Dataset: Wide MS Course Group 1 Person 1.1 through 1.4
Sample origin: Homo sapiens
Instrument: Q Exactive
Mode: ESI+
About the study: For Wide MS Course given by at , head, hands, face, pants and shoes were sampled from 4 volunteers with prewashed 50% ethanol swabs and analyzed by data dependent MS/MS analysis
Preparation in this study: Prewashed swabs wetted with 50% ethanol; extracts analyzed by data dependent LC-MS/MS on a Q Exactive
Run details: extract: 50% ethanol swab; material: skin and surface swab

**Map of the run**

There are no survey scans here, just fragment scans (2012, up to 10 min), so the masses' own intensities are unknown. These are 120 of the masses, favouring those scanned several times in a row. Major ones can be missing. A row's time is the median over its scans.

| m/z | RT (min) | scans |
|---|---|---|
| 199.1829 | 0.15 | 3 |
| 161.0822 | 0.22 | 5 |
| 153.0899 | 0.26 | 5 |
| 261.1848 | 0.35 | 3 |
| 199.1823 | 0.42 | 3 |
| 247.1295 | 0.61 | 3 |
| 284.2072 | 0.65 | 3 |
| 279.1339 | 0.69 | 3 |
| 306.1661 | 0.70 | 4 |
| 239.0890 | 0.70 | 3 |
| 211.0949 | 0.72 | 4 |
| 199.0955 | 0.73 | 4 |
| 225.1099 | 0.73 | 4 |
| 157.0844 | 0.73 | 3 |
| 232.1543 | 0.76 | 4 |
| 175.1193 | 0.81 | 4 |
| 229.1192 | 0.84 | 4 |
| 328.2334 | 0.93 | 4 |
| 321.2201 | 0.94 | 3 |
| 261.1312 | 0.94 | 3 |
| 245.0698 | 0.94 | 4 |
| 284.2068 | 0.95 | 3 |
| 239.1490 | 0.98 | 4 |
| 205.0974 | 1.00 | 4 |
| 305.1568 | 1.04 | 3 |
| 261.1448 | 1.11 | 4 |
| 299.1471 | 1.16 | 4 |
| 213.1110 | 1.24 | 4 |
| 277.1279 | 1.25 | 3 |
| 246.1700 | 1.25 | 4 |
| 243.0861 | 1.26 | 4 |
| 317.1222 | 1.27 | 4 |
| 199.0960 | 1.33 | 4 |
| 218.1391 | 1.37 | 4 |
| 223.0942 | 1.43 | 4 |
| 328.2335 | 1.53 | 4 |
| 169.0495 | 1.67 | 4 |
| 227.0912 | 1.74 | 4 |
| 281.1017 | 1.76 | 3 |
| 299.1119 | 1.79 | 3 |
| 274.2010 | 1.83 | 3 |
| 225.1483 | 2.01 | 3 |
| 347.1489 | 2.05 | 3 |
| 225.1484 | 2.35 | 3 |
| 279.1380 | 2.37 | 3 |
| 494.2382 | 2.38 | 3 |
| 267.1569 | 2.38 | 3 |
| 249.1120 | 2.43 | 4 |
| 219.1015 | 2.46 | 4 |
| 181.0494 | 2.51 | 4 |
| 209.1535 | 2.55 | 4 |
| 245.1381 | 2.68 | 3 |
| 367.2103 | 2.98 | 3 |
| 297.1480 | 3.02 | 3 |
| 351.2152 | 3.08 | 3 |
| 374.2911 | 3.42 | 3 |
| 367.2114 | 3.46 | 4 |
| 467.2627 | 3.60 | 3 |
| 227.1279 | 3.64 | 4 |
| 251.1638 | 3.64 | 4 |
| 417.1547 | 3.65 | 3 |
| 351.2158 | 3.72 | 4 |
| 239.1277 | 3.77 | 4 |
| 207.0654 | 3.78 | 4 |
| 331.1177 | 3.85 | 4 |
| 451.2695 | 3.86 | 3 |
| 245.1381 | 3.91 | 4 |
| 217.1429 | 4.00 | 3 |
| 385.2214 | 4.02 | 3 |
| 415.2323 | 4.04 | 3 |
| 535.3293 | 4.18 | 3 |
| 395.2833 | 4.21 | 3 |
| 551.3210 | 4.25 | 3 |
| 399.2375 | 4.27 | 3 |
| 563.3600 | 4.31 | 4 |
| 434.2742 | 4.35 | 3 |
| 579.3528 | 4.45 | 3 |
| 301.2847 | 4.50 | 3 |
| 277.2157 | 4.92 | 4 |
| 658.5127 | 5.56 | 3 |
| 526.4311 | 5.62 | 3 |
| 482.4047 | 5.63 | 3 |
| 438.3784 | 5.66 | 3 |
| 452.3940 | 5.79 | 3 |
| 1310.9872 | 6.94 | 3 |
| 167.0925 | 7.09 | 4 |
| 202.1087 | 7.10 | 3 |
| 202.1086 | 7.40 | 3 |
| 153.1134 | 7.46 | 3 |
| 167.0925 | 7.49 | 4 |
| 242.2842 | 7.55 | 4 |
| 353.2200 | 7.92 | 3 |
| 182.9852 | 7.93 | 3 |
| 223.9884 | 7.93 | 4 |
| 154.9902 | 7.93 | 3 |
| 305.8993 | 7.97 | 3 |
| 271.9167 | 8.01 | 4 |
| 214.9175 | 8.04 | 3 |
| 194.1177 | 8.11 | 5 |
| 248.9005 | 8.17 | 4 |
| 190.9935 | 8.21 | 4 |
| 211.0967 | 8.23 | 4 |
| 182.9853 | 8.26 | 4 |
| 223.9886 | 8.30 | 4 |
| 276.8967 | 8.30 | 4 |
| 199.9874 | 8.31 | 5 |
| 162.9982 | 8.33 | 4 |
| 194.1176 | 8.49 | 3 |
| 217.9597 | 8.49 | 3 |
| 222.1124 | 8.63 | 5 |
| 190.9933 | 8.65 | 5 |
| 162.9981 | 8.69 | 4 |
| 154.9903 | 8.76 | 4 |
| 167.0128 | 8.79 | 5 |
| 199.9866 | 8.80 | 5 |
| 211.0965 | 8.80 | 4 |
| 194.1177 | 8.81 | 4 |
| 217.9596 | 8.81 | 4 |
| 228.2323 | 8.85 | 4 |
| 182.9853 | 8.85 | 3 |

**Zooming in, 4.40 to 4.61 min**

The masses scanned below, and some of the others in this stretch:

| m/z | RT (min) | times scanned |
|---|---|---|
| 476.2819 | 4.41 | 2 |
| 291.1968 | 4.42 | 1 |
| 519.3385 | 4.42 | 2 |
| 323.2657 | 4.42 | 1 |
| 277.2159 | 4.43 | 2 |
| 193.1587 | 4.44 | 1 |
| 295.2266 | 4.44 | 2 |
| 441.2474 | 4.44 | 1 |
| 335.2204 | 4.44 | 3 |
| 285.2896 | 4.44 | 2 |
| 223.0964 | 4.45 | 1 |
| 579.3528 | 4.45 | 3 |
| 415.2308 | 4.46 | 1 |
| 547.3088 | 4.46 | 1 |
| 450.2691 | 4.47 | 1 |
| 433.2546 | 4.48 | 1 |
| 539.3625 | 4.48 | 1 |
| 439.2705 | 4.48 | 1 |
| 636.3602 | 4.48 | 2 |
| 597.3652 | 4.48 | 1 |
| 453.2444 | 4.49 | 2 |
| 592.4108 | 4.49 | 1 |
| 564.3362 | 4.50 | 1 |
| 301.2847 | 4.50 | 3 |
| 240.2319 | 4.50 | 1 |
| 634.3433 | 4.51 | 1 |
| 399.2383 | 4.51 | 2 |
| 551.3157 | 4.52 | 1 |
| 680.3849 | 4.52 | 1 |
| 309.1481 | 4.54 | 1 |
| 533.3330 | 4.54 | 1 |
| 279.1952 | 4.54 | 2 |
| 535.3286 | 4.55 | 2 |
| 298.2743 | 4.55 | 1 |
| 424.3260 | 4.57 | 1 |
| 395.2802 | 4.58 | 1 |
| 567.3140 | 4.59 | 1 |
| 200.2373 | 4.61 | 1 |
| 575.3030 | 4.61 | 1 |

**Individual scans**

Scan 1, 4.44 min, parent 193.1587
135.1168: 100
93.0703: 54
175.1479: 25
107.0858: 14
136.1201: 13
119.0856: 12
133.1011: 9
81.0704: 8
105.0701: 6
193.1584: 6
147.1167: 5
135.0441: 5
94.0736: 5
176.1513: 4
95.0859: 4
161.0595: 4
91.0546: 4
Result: Neutral losses: H2O to 175.1479. Assigned ions: 135.1168 C10H15+, 93.0703 C7H9+. Ion C13H21O+, likely [M+H]+ of C13H20O; structure open. Estimated probability 0.79.
Possible structures for C13H20O [M+H]+ (probability):
- Ionone, CC(=O)C=CC1C(C)=CCCC1(C)C (5%)
- 1-(3-methyl-6-prop-1-en-2-ylcyclohex-2-en-1-yl)propan-2-one, C=C(C)C1CCC(C)=CC1CC(C)=O (5%)
- pseudoionone, CC(=O)C=CC=C(C)CCC=C(C)C (4%)
- something else (86%)

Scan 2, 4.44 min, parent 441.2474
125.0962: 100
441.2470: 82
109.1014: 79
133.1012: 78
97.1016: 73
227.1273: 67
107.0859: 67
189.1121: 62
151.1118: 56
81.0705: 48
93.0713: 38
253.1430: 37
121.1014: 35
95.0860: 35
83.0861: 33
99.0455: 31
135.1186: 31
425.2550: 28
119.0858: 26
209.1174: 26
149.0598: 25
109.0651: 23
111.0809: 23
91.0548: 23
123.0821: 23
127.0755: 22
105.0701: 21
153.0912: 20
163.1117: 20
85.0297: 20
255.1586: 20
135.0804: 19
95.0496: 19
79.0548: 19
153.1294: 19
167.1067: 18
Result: Fragment formulas: 227.1273 C12H19O4+, 133.1012 C10H13+, 109.1014 C8H13+, 97.1016 C7H13+. Best ion formula, uncertain: C23H37O8+. Estimated probability 0.56.

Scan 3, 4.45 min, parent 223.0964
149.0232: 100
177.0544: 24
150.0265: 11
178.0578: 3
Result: Neutral losses: C2H6O to 177.0544. [M+H]+ of C12H14O4, probably Diethyl phthalate, CCOC(=O)c1ccccc1C(=O)OCC. A better scan would help confirm this. Estimated probability 0.80.
Possible structures for C12H14O4 [M+H]+ (probability):
- Diethyl phthalate, CCOC(=O)c1ccccc1C(=O)OCC (80%)
- something else (20%)

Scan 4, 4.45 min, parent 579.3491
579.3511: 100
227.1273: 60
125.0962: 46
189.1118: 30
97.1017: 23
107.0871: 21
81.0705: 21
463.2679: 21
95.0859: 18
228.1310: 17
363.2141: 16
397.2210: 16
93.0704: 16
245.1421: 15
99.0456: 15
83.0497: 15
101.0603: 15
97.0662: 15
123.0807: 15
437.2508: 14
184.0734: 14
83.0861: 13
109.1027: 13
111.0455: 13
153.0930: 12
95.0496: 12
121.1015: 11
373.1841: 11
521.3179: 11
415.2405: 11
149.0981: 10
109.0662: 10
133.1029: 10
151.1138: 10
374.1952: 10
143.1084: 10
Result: By mass alone: 97.1017 C7H13+, 95.0859 C7H11+, 93.0704 C7H9+, 83.0497 C5H7O+, 81.0705 C6H9+.

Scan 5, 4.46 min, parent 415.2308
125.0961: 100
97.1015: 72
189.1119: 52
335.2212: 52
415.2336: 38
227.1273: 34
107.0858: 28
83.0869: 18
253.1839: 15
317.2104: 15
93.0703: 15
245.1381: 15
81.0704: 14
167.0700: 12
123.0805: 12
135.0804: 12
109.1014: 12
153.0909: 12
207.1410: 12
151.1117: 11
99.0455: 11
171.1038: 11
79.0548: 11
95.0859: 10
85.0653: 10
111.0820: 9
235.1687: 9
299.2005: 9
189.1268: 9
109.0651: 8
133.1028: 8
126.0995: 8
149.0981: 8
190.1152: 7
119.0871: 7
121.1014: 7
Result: Best ion formula, uncertain: C21H35O8+. A better scan would help confirm this. Estimated probability 0.86.

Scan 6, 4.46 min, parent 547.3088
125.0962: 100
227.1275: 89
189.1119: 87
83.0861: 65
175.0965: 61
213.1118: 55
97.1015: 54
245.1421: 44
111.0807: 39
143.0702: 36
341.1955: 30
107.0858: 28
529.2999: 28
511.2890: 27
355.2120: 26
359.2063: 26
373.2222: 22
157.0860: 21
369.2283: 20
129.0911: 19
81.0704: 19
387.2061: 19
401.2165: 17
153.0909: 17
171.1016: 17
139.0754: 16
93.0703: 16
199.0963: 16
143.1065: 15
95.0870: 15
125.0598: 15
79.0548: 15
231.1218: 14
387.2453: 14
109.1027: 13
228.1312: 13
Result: Neutral losses: H2O to 529.2999, 2 H2O to 511.2890. Best ion formula, uncertain: C27H47O11+.

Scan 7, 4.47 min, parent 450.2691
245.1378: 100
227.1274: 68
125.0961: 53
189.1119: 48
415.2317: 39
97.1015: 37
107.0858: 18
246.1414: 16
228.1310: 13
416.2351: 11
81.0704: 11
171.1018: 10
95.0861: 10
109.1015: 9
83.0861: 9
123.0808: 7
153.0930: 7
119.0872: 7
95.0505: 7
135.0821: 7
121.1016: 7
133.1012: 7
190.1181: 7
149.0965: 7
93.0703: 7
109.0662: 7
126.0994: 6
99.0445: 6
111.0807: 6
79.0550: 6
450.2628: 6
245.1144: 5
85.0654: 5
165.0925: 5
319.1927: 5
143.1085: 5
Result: Neutral losses: H2O + NH3 to 415.2317. Best ion formula, uncertain: C21H40NO9+.

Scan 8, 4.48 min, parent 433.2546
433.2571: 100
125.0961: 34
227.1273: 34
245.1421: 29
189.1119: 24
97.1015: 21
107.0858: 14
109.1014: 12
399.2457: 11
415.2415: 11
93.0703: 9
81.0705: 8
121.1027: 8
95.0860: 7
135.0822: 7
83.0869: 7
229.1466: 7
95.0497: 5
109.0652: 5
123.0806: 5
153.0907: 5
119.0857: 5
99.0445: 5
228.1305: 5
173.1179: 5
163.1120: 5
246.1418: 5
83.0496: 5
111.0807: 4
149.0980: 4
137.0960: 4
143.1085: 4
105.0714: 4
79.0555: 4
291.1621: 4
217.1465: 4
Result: By mass alone: 109.1014 C8H13+, 107.0858 C8H11+, 97.1015 C7H13+, 93.0703 C7H9+, 81.0705 C6H9+.

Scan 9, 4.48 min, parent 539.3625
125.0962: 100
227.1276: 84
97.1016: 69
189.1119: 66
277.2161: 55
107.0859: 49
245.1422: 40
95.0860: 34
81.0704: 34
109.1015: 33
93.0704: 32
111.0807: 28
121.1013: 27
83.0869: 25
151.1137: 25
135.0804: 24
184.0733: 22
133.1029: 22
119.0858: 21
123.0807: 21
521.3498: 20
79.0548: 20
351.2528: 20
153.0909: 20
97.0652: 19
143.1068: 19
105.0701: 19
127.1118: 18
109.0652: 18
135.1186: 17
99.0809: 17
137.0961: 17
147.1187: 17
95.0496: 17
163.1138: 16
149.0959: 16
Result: By mass alone: 109.1015 C8H13+, 107.0859 C8H11+, 97.1016 C7H13+, 95.0860 C7H11+, 81.0704 C6H9+.

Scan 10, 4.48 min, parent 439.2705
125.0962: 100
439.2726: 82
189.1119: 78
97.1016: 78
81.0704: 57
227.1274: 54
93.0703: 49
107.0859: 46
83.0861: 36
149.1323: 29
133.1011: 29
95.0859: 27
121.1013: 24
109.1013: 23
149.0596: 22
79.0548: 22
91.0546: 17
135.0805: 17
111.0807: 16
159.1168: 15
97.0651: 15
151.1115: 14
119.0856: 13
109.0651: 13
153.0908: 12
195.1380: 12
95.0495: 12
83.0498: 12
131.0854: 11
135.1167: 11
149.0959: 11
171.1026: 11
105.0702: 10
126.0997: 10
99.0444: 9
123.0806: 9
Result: By mass alone: 107.0859 C8H11+, 97.1016 C7H13+, 93.0703 C7H9+, 83.0861 C6H11+, 81.0704 C6H9+. Tentative formulas, best first: C24H39O7+ 0.29.

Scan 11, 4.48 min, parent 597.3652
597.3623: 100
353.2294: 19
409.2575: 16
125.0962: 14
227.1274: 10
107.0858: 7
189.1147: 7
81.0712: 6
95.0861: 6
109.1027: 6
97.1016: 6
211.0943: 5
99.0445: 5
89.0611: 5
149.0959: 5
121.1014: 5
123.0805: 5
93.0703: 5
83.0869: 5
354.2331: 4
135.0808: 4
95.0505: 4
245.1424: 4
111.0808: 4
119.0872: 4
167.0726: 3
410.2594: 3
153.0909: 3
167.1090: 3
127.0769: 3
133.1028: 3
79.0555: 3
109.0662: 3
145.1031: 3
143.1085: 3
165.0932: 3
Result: By mass alone: 107.0858 C8H11+, 99.0445 C5H7O2+, 97.1016 C7H13+, 95.0861 C7H11+, 93.0703 C7H9+.

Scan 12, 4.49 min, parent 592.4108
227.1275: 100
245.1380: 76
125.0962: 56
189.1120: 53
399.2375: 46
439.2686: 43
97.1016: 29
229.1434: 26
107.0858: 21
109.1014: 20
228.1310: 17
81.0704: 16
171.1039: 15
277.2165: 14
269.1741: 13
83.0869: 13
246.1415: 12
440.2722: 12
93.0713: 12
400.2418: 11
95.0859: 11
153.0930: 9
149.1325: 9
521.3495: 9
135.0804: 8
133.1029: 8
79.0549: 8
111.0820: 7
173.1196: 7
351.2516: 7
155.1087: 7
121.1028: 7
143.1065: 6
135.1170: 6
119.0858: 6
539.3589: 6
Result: By mass alone: 109.1014 C8H13+, 107.0858 C8H11+, 97.1016 C7H13+, 95.0859 C7H11+, 81.0704 C6H9+.

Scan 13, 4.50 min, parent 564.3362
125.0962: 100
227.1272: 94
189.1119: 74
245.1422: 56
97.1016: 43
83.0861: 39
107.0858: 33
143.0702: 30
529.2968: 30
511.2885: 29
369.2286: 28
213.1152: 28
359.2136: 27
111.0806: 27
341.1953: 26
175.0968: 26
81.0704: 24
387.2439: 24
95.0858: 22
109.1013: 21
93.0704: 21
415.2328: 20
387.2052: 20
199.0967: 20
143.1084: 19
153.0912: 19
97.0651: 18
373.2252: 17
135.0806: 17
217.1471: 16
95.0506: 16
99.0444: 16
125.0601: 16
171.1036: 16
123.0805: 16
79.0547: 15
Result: Ion formula C27H50NO11+; adduct and structure open. Estimated probability 1.00.

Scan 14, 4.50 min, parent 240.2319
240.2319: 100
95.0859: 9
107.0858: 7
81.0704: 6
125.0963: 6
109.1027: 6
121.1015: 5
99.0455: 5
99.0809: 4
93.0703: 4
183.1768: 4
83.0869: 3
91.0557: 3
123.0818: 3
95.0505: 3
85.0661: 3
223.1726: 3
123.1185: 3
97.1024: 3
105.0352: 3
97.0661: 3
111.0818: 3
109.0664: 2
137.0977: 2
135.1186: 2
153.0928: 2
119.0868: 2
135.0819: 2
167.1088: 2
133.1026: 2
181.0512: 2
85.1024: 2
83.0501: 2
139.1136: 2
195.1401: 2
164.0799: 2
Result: Best ion formula, uncertain: C15H30NO+. A better scan would help confirm this.

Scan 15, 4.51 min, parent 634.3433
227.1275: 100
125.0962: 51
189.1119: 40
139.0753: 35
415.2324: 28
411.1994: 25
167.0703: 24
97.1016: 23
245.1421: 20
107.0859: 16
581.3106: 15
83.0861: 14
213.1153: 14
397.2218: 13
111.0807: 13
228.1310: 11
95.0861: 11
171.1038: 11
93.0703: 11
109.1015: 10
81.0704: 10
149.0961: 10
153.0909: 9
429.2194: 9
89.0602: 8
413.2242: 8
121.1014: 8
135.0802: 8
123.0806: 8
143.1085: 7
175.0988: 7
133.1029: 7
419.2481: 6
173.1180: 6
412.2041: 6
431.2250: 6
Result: Best ion formula, uncertain: C30H52NO13+. Estimated probability 0.69.

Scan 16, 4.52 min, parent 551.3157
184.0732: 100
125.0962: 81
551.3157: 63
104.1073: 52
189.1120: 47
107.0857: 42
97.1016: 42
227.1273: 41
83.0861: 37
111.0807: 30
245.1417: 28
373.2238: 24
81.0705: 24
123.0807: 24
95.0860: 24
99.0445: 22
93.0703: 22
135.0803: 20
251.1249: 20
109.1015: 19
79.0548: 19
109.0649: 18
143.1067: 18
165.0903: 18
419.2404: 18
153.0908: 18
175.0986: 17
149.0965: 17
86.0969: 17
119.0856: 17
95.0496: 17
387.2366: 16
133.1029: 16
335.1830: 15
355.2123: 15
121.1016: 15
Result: By mass alone: 111.0807 C7H11O+, 107.0857 C8H11+, 104.1073 C5H14NO+, 97.1016 C7H13+, 83.0861 C6H11+. Often a marker: 104.1073 (choline); isomers are possible.

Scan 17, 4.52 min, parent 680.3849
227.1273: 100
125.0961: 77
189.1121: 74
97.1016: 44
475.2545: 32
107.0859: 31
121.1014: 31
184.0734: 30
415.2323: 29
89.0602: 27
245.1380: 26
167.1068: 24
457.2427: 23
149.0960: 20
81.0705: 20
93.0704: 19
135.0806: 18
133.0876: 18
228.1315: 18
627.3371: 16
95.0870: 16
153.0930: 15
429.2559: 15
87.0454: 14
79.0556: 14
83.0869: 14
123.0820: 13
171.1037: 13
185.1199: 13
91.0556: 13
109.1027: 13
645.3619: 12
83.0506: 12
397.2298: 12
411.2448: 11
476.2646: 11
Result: By mass alone: 107.0859 C8H11+, 97.1016 C7H13+, 93.0704 C7H9+, 89.0602 C4H9O2+, 81.0705 C6H9+. Often a marker: 89.0602 (polyethylene glycol unit); isomers are possible. Tentative formulas, best first: C32H58NO14+ 0.71. The first would be C32H54O14 as [M+NH4]+.

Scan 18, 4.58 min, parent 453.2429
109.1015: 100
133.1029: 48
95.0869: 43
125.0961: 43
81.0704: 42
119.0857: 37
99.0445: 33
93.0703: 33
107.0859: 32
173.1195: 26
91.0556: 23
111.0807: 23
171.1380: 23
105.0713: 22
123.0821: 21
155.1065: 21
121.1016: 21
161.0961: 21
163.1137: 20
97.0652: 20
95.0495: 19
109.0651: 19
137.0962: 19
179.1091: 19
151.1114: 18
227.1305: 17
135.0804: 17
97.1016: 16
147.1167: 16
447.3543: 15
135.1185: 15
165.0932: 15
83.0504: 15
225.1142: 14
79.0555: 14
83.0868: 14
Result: By mass alone: 119.0857 C9H11+, 109.1015 C8H13+, 99.0445 C5H7O2+, 93.0703 C7H9+, 81.0704 C6H9+.

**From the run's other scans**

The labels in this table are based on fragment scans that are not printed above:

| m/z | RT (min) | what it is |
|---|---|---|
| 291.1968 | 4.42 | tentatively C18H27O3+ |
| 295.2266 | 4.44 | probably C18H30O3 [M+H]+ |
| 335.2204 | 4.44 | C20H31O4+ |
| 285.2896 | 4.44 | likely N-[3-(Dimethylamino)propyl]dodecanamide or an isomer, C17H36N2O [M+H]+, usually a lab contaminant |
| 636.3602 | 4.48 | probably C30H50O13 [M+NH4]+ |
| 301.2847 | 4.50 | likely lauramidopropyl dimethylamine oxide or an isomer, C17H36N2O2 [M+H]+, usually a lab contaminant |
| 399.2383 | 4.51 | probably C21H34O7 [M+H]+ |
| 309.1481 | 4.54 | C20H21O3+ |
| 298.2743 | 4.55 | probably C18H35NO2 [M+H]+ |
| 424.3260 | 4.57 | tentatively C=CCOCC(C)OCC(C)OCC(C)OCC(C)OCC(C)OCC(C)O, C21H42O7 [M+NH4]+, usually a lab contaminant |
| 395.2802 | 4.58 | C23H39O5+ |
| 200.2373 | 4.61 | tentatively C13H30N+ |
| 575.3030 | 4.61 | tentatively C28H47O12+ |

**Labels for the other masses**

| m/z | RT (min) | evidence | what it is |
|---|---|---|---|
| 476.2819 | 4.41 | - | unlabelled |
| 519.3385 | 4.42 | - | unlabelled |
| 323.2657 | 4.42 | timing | probably [M+Na]+ of the molecule that gives 301.2847 (likely lauramidopropyl dimethylamine oxide or an isomer), usually a lab contaminant |
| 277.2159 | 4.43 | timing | probably [M+H-H2O]+ of the molecule that gives 295.2266 (C18H30O3) |
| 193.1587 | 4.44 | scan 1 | probably C13H20O [M+H]+ |
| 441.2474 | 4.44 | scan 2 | tentatively C23H37O8+ |
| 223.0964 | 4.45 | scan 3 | likely Diethyl phthalate, C12H14O4 [M+H]+, usually a lab contaminant |
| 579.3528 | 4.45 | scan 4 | unlabelled |
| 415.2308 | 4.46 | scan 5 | tentatively C21H35O8+ |
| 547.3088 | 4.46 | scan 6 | tentatively C27H47O11+ |
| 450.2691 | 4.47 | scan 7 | tentatively C21H40NO9+ |
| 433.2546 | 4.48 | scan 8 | unlabelled |
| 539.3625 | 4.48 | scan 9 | unlabelled |
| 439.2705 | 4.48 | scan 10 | unlabelled |
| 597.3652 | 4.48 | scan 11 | unlabelled |
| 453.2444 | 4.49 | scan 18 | unlabelled |
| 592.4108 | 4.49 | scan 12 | unlabelled |
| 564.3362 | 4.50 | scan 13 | C27H50NO11+ |
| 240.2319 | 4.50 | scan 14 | tentatively C15H30NO+ |
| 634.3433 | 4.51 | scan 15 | tentatively C30H52NO13+ |
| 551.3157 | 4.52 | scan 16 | unlabelled |
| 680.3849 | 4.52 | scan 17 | unlabelled |
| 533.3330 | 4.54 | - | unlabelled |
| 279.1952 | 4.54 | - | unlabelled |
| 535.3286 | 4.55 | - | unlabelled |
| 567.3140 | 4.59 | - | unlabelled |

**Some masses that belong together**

- At 4.44 min, 2 masses probably come from one molecule, C18H30O3: 295.2266 [M+H]+ and 277.2159 [M+H-H2O]+.
- At 4.50 min, 2 masses probably come from one molecule, likely lauramidopropyl dimethylamine oxide or an isomer (C17H36N2O2), usually a lab contaminant: 301.2847 [M+H]+ and 323.2657 [M+Na]+.